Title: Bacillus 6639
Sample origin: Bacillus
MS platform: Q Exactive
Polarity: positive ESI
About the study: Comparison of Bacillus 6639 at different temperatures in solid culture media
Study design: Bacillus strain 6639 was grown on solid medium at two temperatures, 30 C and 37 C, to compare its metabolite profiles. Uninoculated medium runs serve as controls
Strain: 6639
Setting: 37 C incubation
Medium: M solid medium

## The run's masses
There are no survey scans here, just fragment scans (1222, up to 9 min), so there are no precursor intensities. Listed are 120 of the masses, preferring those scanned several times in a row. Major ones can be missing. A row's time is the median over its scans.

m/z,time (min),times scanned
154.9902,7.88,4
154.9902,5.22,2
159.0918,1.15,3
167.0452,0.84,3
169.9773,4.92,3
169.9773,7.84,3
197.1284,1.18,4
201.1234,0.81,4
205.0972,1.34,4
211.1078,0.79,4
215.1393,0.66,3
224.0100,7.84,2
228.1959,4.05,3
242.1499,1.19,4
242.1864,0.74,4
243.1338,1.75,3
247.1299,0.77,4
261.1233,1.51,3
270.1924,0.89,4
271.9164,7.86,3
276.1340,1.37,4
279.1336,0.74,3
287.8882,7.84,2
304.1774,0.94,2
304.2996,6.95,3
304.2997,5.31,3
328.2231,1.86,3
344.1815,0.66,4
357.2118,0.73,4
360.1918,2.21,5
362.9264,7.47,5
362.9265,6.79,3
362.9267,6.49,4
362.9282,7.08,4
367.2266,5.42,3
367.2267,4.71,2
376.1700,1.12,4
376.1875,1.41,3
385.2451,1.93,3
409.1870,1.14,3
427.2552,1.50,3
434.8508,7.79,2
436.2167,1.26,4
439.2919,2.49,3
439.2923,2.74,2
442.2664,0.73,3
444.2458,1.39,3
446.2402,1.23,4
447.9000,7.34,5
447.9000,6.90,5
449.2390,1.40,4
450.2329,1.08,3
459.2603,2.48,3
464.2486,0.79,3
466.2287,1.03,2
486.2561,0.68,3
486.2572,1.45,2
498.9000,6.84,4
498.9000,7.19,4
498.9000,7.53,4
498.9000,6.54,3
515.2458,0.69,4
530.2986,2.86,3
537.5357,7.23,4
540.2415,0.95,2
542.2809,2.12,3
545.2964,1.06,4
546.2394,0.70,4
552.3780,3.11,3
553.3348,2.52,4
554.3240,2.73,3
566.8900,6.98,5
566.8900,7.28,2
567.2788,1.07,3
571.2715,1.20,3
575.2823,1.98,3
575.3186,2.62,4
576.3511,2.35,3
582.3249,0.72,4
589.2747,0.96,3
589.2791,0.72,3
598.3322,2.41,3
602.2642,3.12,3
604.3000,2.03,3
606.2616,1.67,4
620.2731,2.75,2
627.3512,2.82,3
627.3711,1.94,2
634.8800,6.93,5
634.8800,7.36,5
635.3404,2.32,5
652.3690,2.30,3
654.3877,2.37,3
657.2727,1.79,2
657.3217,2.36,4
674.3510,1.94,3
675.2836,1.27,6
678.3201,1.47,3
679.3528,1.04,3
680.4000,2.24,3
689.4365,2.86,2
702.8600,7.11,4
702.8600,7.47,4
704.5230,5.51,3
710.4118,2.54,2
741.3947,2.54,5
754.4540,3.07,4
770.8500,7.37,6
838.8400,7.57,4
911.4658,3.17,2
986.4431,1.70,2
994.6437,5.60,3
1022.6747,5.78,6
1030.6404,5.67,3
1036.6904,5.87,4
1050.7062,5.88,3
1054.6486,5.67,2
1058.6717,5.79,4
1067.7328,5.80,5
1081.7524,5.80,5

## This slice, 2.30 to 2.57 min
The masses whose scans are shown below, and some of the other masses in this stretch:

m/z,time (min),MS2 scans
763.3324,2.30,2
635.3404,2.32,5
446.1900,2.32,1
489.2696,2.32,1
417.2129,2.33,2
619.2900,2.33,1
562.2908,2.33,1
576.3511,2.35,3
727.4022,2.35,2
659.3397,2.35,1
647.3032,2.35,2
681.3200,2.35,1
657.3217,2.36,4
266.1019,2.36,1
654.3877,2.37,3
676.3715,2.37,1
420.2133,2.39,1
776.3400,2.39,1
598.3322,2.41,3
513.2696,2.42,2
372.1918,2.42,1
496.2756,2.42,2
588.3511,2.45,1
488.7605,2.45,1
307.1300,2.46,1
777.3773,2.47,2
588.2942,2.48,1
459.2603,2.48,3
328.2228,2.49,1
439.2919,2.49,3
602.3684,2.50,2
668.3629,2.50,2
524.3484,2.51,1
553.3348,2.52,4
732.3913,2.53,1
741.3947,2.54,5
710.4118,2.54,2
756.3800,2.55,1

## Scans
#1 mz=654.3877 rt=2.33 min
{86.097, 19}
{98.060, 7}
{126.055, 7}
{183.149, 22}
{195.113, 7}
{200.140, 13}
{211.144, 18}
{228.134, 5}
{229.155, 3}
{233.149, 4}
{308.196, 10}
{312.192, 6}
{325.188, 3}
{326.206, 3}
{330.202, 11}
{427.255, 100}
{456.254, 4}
Low-mass fragments fit 126.055 C6H8NO2+, 98.060 C5H8NO+, 86.097 C5H12N+. No formula scored well. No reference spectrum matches.

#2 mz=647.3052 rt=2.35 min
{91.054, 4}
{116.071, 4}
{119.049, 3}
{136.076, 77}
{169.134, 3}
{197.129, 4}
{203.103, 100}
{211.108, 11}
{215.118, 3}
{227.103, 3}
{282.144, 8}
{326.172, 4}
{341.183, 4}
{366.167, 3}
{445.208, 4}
Ion formula probably C30H43N6O10+. (p = 0.61).
Peaks: 136.076: C8H10NO+; 197.129: C10H17N2O2+; 203.103: C8H15N2O4+; 211.108: C10H15N2O3+; 282.144: C13H20N3O4+

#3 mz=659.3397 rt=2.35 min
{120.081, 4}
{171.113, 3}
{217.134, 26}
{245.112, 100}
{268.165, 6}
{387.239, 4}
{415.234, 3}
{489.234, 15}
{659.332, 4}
[M+H]+ of C32H46N6O9; probably CC(NC(=O)C(N)C(C)C)C(=O)N1CCCC1C(=O)NC(Cc1ccccc1)C(=O)N1CCCC1C(=O)NC(CCC(=O)O)C(=O)O or a near isomer. (p = 0.79). Class: Carboxylic acids and derivatives.
Peaks: 120.081: C8H10N+; 217.134: C13H17N2O+; 245.112: C10H17N2O5+; 268.165: C13H22N3O3+; 387.239: C21H31N4O3+; 489.234: C24H33N4O7+ (C8H14N2O2 lost)

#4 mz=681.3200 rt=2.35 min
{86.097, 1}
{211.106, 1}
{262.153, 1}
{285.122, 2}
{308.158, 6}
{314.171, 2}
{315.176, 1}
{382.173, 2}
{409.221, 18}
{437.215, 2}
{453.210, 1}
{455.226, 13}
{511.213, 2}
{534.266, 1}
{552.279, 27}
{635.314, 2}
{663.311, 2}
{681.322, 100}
Elutes with scan 3, and together they fit one molecule, C32H46N6O9, as [M+H]+ there and [M+Na]+ here. [M+Na]+ of C32H46N6O9; a weak lead is CC(NC(=O)C(N)C(C)C)C(=O)N1CCCC1C(=O)NC(Cc1ccccc1)C(=O)N1CCCC1C(=O)NC(CCC(=O)O)C(=O)O or something close to it. (p = 0.51).
Peaks: 86.097: C5H12N+; 211.106: C8H16N2NaO3+; 314.171: C14H24N3O5+; 552.279: C27H39N5NaO6+ (C5H7NO3 lost); 663.311: C32H44N6NaO8+ (H2O lost); 681.322: C32H46N6NaO9+ precursor
Ranked candidates for C32H46N6O9 [M+Na]+: CC(NC(=O)C(N)C(C)C)C(=O)N1CCCC1C(=O)NC(Cc1ccccc1)C(=O)N1CCCC1C(=O)NC(CCC(=O)O)C(=O)O (0.35); other (0.65)

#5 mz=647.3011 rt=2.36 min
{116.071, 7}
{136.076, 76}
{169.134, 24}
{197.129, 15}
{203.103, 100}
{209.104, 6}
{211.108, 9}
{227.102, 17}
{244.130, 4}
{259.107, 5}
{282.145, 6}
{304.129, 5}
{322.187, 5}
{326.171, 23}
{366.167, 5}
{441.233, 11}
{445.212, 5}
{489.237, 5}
Ion formula probably C30H43N6O10+. (p = 0.61).
Peaks: 116.071: C5H10NO2+; 136.076: C8H10NO+; 169.134: C9H17N2O+; 197.129: C10H17N2O2+; 203.103: C8H15N2O4+; 209.104: C9H13N4O2+; 211.108: C10H15N2O3+; 227.102: C10H15N2O4+; 244.130: C10H18N3O4+; 282.145: C13H20N3O4+; 304.129: C15H18N3O4+; 326.171: C15H24N3O5+; 366.167: C17H24N3O6+; 445.212: C27H29N2O4+

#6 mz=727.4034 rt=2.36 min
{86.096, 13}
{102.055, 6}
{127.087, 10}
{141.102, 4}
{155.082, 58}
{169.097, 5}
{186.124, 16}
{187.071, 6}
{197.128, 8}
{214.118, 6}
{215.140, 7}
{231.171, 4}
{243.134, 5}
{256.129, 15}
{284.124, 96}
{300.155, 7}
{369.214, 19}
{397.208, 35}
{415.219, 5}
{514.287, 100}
Low-mass fragments fit 155.082 C7H11N2O2+, 127.087 C6H11N2O+, 102.055 C4H8NO2+, 86.096 C5H12N+. No formula scored well. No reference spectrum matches.

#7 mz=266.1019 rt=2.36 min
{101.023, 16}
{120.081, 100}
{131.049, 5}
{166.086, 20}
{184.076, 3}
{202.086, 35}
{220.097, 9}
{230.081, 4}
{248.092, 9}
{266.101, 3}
[M+H]+ of C13H15NO5, probably N-succinyl-phenylalanine, O=C(O)CCC(=O)NC(Cc1ccccc1)C(=O)O. (p = 0.74). Class: Carboxylic acids and derivatives.
Peaks: 101.023: C4H5O3+ from *C(=O)CCC(=O)O; 120.081: C8H10N+ phenylalanine immonium; 131.049: C9H7O+ (C4H9NO4 lost); 166.086: C9H12NO2+ from *NC(Cc1ccccc1)C(=O)O; 202.086: C12H12NO2+ (CH2O2 + H2O lost); 220.097: C12H14NO3+ (CH2O2 lost); 230.081: C13H12NO3+ (2 H2O lost); 248.092: C13H14NO4+ (H2O lost); 266.101: C13H16NO5+ precursor
Ranked candidates for C13H15NO5 [M+H]+: N-succinyl-phenylalanine, O=C(O)CCC(=O)NC(Cc1ccccc1)C(=O)O (0.74); other (0.26)

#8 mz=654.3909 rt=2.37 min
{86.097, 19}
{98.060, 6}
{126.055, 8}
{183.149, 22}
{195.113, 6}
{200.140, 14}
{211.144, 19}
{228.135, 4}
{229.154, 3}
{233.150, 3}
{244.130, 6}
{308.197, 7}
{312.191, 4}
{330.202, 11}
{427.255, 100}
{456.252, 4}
Low-mass fragments fit 126.055 C6H8NO2+, 98.060 C5H8NO+, 86.097 C5H12N+. No formula scored well. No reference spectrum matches.

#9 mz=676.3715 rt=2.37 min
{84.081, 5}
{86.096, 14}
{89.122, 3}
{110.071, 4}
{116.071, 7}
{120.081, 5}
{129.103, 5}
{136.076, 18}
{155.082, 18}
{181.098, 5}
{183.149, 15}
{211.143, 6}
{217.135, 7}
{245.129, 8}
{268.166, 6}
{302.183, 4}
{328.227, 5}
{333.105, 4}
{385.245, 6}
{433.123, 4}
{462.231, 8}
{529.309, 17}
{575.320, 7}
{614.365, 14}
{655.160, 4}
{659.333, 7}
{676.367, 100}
Low-mass fragments fit 155.082 C7H11N2O2+, 136.076 C8H10NO+, 129.103 C6H13N2O+, 120.081 C8H10N+, 116.071 C5H10NO2+, 110.071 C5H8N3+, 86.096 C5H12N+, 84.081 C5H10N+. No formula scored well. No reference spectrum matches.

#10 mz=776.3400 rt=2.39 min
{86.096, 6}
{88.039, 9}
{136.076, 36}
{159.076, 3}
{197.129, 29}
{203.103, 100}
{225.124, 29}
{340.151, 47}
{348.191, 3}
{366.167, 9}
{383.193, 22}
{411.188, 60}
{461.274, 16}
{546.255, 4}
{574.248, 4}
Low-mass fragments fit 136.076 C8H10NO+, 88.039 C3H6NO2+, 86.096 C5H12N+. No formula scored well. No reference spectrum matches.

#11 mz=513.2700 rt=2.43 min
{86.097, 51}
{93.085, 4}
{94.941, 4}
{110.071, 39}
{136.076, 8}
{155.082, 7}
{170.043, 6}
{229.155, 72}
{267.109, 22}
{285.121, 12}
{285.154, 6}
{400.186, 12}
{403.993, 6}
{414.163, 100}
C25H38N4NaO6+; most likely C25H38N4O6 as [M+Na]+. No structure assigned. This scan alone may not settle the call. (p = 0.87).
Peaks: 86.097: C5H12N+; 110.071: C5H8N3+; 136.076: C8H10NO+; 170.043: C5H9NNaO4+; 229.155: C11H21N2O3+; 267.109: C11H15N4O4+; 285.121: C14H18N2NaO3+; 285.154: C10H22N4NaO4+; 400.186: C21H26N3O5+; 414.163: C19H25N3NaO6+ (C6H13N lost)
Ranked candidates for C25H38N4O6 [M+Na]+: tyrosyl-l-valyl-l-prolyl-l-leucine, CC(C)CC(NC(=O)C1CCCN1C(=O)C(NC(=O)C(N)Cc1ccc(O)cc1)C(C)C)C(=O)O (0.16); other (0.84)

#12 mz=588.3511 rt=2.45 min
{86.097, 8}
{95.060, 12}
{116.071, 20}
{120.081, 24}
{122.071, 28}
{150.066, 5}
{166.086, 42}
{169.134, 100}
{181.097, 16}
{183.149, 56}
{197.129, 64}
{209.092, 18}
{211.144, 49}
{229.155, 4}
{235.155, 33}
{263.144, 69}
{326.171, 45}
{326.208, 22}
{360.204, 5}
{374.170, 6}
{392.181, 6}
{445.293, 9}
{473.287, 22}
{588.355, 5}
Ion formula probably C29H46N7O6+. (p = 0.53).
Peaks: 86.097: C5H12N+; 95.060: C5H7N2+; 116.071: C5H10NO2+; 120.081: C8H10N+; 122.071: C6H8N3+; 150.066: C7H8N3O+; 166.086: C9H12NO2+; 169.134: C9H17N2O+; 181.097: C9H13N2O2+; 183.149: C10H19N2O+; 197.129: C10H17N2O2+; 209.092: C10H13N2O3+; 211.144: C11H19N2O2+; 229.155: C11H21N2O3+; 235.155: C12H19N4O+; 263.144: C19H19O+; 326.171: C15H24N3O5+; 360.204: C18H26N5O3+; 374.170: C19H24N3O5+; 392.181: C19H26N3O6+ (C10H20N4 lost); 445.293: C23H37N6O3+ (C6H9NO3 lost); 473.287: C24H37N6O4+ (C5H9NO2 lost); 588.355: C29H46N7O6+ precursor

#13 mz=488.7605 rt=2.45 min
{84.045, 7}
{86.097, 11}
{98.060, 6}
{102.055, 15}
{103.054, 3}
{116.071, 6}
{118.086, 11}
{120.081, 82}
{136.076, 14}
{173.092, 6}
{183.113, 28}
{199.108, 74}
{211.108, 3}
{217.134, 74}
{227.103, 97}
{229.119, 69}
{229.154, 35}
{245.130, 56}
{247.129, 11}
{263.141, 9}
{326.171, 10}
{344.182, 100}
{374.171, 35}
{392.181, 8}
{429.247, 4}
Low-mass fragments fit 173.092 C7H13N2O3+, 136.076 C8H10NO+, 120.081 C8H10N+, 118.086 C5H12NO2+, 116.071 C5H10NO2+, 102.055 C4H8NO2+, 98.060 C5H8NO+, 86.097 C5H12N+, 84.045 C4H6NO+. No formula scored well. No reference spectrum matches.

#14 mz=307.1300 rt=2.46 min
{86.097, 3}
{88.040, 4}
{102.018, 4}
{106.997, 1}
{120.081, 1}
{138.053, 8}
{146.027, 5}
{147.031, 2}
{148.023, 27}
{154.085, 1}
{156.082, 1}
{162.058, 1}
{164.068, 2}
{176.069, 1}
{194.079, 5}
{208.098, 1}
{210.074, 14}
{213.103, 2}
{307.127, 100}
Low-mass fragments fit 88.040 C3H6NO2+, 86.097 C5H12N+. No formula scored well. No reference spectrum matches.

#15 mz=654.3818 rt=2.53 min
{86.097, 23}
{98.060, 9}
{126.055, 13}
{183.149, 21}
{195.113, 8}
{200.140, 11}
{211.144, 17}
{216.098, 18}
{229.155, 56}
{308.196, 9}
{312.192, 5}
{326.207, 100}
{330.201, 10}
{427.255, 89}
[M+H]+ of C30H51N7O9; a weak lead is CCC(C)C(NC(=O)C(N)CC(N)=O)C(=O)N1CCCC1C(=O)N1CCCC1C(=O)NC(CC(C)C)C(=O)NC(C(=O)O)C(C)O or something close to it. (p = 0.52). Class: Polypeptides.
Peaks: 86.097: C5H12N+; 98.060: C5H8NO+; 126.055: C6H8NO2+; 183.149: C10H19N2O+; 195.113: C10H15N2O2+; 200.140: C9H18N3O2+; 211.144: C11H19N2O2+; 216.098: C8H14N3O4+; 229.155: C11H21N2O3+; 312.192: C15H26N3O4+; 326.207: C16H28N3O4+; 427.255: C20H35N4O6+
Ranked candidates for C30H51N7O9 [M+H]+: CCC(C)C(NC(=O)C(N)CC(N)=O)C(=O)N1CCCC1C(=O)N1CCCC1C(=O)NC(CC(C)C)C(=O)NC(C(=O)O)C(C)O (0.17); CC(C)CC(NC(=O)C1CCCN1C(=O)C1CCCN1C(=O)C(CC(C)C)NC(=O)C(N)CC(N)=O)C(=O)NC(C(=O)O)C(C)O (0.06); other (0.77)

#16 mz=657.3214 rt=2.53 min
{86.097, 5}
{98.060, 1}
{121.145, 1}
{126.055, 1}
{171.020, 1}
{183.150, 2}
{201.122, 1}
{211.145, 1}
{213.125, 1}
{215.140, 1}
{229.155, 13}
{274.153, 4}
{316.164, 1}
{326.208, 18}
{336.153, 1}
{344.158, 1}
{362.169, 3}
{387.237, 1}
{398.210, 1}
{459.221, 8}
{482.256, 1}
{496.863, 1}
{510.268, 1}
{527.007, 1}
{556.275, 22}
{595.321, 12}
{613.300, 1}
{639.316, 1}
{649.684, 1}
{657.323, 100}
C30H46N6NaO9+; most likely C30H46N6O9 as [M+Na]+. No structure assigned. (p = 0.74).
Peaks: 86.097: C5H12N+; 126.055: C6H8NO2+; 183.150: C10H19N2O+; 213.125: C13H18NaO+; 215.140: C10H19N2O3+; 229.155: C11H21N2O3+; 274.153: C13H21N3NaO2+; 326.208: C16H28N3O4+; 336.153: C14H23N3NaO5+; 362.169: C16H25N3NaO5+; 398.210: C25H29NNaO2+; 482.256: C29H32N5O2+; 595.321: C29H44N6NaO6+ (CH2O3 lost); 657.323: C30H46N6NaO9+ precursor
Ranked candidates for C30H46N6O9 [M+Na]+: CCC(C)C(NC(=O)C1CCCN1C(=O)C1CCC(=O)N1)C(=O)N1CCCC1C(=O)N1CCCC1C(=O)NC(C(=O)O)C(C)O (in silico) (0.07); CC(C)CC(NC(=O)C1CCCN1C(=O)C1CCC(=O)N1)C(=O)N1CCCC1C(=O)N1CCCC1C(=O)NC(C(=O)O)C(C)O (in silico) (0.05); other (0.88)

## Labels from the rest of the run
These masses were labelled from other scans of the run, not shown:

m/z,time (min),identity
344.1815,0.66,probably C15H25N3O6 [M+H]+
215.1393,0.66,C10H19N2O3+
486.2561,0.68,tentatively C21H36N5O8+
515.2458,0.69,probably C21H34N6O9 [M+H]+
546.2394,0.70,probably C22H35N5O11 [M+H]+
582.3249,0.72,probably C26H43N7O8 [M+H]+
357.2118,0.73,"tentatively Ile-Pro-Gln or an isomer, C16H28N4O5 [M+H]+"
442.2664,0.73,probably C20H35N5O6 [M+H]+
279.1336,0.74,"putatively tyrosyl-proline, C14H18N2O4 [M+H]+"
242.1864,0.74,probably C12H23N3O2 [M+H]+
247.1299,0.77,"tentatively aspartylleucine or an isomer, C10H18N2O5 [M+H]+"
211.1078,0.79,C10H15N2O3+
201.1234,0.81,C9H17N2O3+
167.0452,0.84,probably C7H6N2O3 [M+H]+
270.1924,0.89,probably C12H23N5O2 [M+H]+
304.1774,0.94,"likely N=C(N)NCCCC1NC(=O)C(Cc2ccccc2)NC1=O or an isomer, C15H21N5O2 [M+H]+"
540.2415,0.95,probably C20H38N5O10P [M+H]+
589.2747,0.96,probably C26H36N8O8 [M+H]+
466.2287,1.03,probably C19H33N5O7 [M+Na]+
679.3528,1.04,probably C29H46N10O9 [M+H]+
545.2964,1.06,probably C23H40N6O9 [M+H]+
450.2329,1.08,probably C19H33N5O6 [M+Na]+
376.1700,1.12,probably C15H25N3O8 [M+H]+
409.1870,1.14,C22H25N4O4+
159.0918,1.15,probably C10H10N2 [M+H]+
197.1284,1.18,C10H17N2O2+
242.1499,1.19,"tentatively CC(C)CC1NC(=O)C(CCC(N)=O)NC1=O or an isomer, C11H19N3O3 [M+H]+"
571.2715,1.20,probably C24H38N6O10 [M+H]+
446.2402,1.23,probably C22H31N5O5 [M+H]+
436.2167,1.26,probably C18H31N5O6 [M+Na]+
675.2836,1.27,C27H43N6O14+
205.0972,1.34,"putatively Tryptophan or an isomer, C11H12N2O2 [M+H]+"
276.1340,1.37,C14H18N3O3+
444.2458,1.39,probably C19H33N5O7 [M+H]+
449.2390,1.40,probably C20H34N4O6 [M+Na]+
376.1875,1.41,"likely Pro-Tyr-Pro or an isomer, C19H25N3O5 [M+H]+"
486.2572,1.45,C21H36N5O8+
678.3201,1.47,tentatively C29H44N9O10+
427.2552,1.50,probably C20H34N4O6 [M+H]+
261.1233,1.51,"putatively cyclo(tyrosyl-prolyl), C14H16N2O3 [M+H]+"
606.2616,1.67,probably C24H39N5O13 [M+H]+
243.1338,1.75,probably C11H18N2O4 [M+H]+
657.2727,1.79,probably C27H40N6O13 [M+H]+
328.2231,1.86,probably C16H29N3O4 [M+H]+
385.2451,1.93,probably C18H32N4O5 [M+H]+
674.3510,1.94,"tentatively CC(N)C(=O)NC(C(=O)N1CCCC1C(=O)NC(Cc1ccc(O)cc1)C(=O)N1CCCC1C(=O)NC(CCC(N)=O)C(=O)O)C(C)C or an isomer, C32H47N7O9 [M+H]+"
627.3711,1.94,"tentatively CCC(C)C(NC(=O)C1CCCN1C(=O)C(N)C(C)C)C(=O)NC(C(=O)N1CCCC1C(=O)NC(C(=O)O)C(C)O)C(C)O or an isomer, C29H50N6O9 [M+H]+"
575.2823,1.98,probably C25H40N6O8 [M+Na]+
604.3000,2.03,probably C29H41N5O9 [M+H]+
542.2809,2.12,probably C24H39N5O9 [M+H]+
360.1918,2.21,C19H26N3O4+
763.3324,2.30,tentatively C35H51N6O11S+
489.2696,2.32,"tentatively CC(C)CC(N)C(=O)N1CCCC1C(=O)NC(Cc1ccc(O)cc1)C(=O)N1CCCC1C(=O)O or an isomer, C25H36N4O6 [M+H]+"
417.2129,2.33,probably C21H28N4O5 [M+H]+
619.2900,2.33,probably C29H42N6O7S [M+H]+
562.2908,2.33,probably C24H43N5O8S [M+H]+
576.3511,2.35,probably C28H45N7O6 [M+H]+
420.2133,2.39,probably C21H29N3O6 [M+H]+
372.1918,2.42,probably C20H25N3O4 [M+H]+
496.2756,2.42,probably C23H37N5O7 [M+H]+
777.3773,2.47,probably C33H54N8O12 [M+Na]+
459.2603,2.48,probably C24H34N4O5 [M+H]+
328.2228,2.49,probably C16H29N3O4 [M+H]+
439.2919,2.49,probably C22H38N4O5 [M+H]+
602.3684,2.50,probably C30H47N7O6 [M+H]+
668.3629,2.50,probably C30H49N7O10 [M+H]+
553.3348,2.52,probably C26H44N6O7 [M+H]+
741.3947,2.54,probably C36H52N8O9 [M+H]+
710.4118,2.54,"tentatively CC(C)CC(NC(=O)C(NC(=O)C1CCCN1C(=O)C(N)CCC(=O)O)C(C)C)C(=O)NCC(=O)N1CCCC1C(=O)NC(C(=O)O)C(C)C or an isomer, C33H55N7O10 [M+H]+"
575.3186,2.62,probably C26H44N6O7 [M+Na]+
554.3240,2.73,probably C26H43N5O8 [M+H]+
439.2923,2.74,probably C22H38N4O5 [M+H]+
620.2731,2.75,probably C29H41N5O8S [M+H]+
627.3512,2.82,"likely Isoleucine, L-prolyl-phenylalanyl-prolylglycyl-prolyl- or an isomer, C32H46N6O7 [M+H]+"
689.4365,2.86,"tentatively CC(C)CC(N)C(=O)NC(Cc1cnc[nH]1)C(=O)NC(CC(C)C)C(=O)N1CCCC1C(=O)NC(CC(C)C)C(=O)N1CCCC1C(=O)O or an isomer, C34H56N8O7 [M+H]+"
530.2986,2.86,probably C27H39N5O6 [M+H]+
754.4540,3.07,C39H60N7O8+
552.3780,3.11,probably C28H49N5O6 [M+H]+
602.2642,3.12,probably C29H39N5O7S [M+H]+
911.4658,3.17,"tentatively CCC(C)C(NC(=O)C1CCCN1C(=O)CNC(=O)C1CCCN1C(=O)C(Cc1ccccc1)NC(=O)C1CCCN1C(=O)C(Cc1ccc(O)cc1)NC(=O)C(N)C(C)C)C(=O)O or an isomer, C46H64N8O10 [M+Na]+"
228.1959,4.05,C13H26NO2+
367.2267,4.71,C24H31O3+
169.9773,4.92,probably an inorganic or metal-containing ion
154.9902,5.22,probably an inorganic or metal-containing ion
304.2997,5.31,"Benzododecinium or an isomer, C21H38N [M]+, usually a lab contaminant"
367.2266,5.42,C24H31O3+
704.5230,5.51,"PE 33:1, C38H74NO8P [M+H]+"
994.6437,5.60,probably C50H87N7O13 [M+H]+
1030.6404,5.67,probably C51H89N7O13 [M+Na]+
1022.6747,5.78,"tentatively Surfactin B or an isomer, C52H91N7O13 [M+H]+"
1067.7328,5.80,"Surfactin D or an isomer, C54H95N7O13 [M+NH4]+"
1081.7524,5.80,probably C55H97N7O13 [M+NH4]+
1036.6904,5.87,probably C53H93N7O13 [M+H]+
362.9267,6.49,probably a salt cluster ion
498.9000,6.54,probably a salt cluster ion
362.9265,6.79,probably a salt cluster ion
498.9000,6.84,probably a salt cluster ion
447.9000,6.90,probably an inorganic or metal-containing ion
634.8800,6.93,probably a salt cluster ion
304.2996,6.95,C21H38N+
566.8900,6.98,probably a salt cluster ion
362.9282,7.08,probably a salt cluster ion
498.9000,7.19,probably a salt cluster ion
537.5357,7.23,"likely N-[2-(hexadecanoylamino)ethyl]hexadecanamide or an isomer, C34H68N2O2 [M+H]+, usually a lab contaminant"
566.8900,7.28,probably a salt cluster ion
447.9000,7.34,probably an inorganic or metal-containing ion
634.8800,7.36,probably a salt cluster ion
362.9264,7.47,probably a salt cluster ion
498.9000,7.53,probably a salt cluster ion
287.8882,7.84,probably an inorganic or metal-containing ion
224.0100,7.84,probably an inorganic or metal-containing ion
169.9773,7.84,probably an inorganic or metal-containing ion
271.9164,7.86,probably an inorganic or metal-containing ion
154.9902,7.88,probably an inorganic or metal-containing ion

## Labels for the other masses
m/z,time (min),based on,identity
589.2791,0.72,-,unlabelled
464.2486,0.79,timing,probably [M+Na]+ of the molecule that gives 442.2664 (C20H35N5O6)
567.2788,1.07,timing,probably [M+Na]+ of the molecule that gives 545.2964 (C23H40N6O9)
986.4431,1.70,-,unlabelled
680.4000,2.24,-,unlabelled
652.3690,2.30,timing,probably [M+NH4]+ of the molecule that gives 657.3217 (C30H46N6O9)
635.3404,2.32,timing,probably [M+H]+ of the molecule that gives 657.3217 (C30H46N6O9)
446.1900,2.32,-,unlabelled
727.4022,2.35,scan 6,unlabelled
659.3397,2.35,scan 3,"likely CC(NC(=O)C(N)C(C)C)C(=O)N1CCCC1C(=O)NC(Cc1ccccc1)C(=O)N1CCCC1C(=O)NC(CCC(=O)O)C(=O)O or an isomer, C32H46N6O9 [M+H]+"
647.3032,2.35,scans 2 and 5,tentatively C30H43N6O10+
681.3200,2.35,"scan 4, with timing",probably [M+Na]+ of the molecule that gives 659.3397 (C32H46N6O9)
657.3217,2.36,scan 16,probably C30H46N6O9 [M+Na]+
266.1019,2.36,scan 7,"likely N-succinyl-phenylalanine, C13H15NO5 [M+H]+"
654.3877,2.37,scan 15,"tentatively CCC(C)C(NC(=O)C(N)CC(N)=O)C(=O)N1CCCC1C(=O)N1CCCC1C(=O)NC(CC(C)C)C(=O)NC(C(=O)O)C(C)O or an isomer, C30H51N7O9 [M+H]+"
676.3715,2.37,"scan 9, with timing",probably [M+Na]+ of the molecule that gives 654.3877 (C30H51N7O9)
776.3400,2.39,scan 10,unlabelled
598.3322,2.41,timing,probably [M+Na]+ of the molecule that gives 576.3511 (C28H45N7O6)
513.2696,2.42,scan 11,probably C25H38N4O6 [M+Na]+
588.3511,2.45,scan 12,tentatively C29H46N7O6+
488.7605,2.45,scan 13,unlabelled
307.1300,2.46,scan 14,unlabelled
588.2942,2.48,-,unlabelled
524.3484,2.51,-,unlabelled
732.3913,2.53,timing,probably [M+Na]+ of the molecule that gives 710.4118 (C33H55N7O10)
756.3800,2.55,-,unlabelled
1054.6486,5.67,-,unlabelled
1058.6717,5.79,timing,probably [M+Na]+ of the molecule that gives 1036.6904 (C53H93N7O13)
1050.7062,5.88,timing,probably [M+H]+ of the molecule that gives 1067.7328 (Surfactin D or an isomer)
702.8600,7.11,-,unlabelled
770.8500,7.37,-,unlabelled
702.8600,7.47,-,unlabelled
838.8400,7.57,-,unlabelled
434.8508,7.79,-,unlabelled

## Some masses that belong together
- At 0.73 min, 2 masses probably come from one molecule, C20H35N5O6: 442.2664 [M+H]+ and 464.2486 [M+Na]+.
- At 1.06 min, 2 masses probably come from one molecule, C23H40N6O9: 545.2964 [M+H]+ and 567.2788 [M+Na]+.
- At 2.35 min, 2 masses probably come from one molecule, C28H45N7O6: 576.3511 [M+H]+ and 598.3322 [M+Na]+.
- At 2.35 min, 2 masses probably come from one molecule, likely CC(NC(=O)C(N)C(C)C)C(=O)N1CCCC1C(=O)NC(Cc1ccccc1)C(=O)N1CCCC1C(=O)NC(CCC(=O)O)C(=O)O or an isomer (C32H46N6O9): 659.3397 [M+H]+ and 681.3200 [M+Na]+.
- At 2.36 min, 3 masses probably come from one molecule, C30H46N6O9: 657.3217 [M+Na]+, 635.3404 [M+H]+ and 652.3690 [M+NH4]+.
- At 2.37 min, 2 masses probably come from one molecule, tentatively CCC(C)C(NC(=O)C(N)CC(N)=O)C(=O)N1CCCC1C(=O)N1CCCC1C(=O)NC(CC(C)C)C(=O)NC(C(=O)O)C(C)O or an isomer (C30H51N7O9): 654.3877 [M+H]+ and 676.3715 [M+Na]+.
- At 2.54 min, 2 masses probably come from one molecule, tentatively CC(C)CC(NC(=O)C(NC(=O)C1CCCN1C(=O)C(N)CCC(=O)O)C(C)C)C(=O)NCC(=O)N1CCCC1C(=O)NC(C(=O)O)C(C)C or an isomer (C33H55N7O10): 710.4118 [M+H]+ and 732.3913 [M+Na]+.
- At 5.80 min, 2 masses probably come from one molecule, Surfactin D or an isomer (C54H95N7O13): 1067.7328 [M+NH4]+ and 1050.7062 [M+H]+.
- At 5.87 min, 2 masses probably come from one molecule, C53H93N7O13: 1036.6904 [M+H]+ and 1058.6717 [M+Na]+.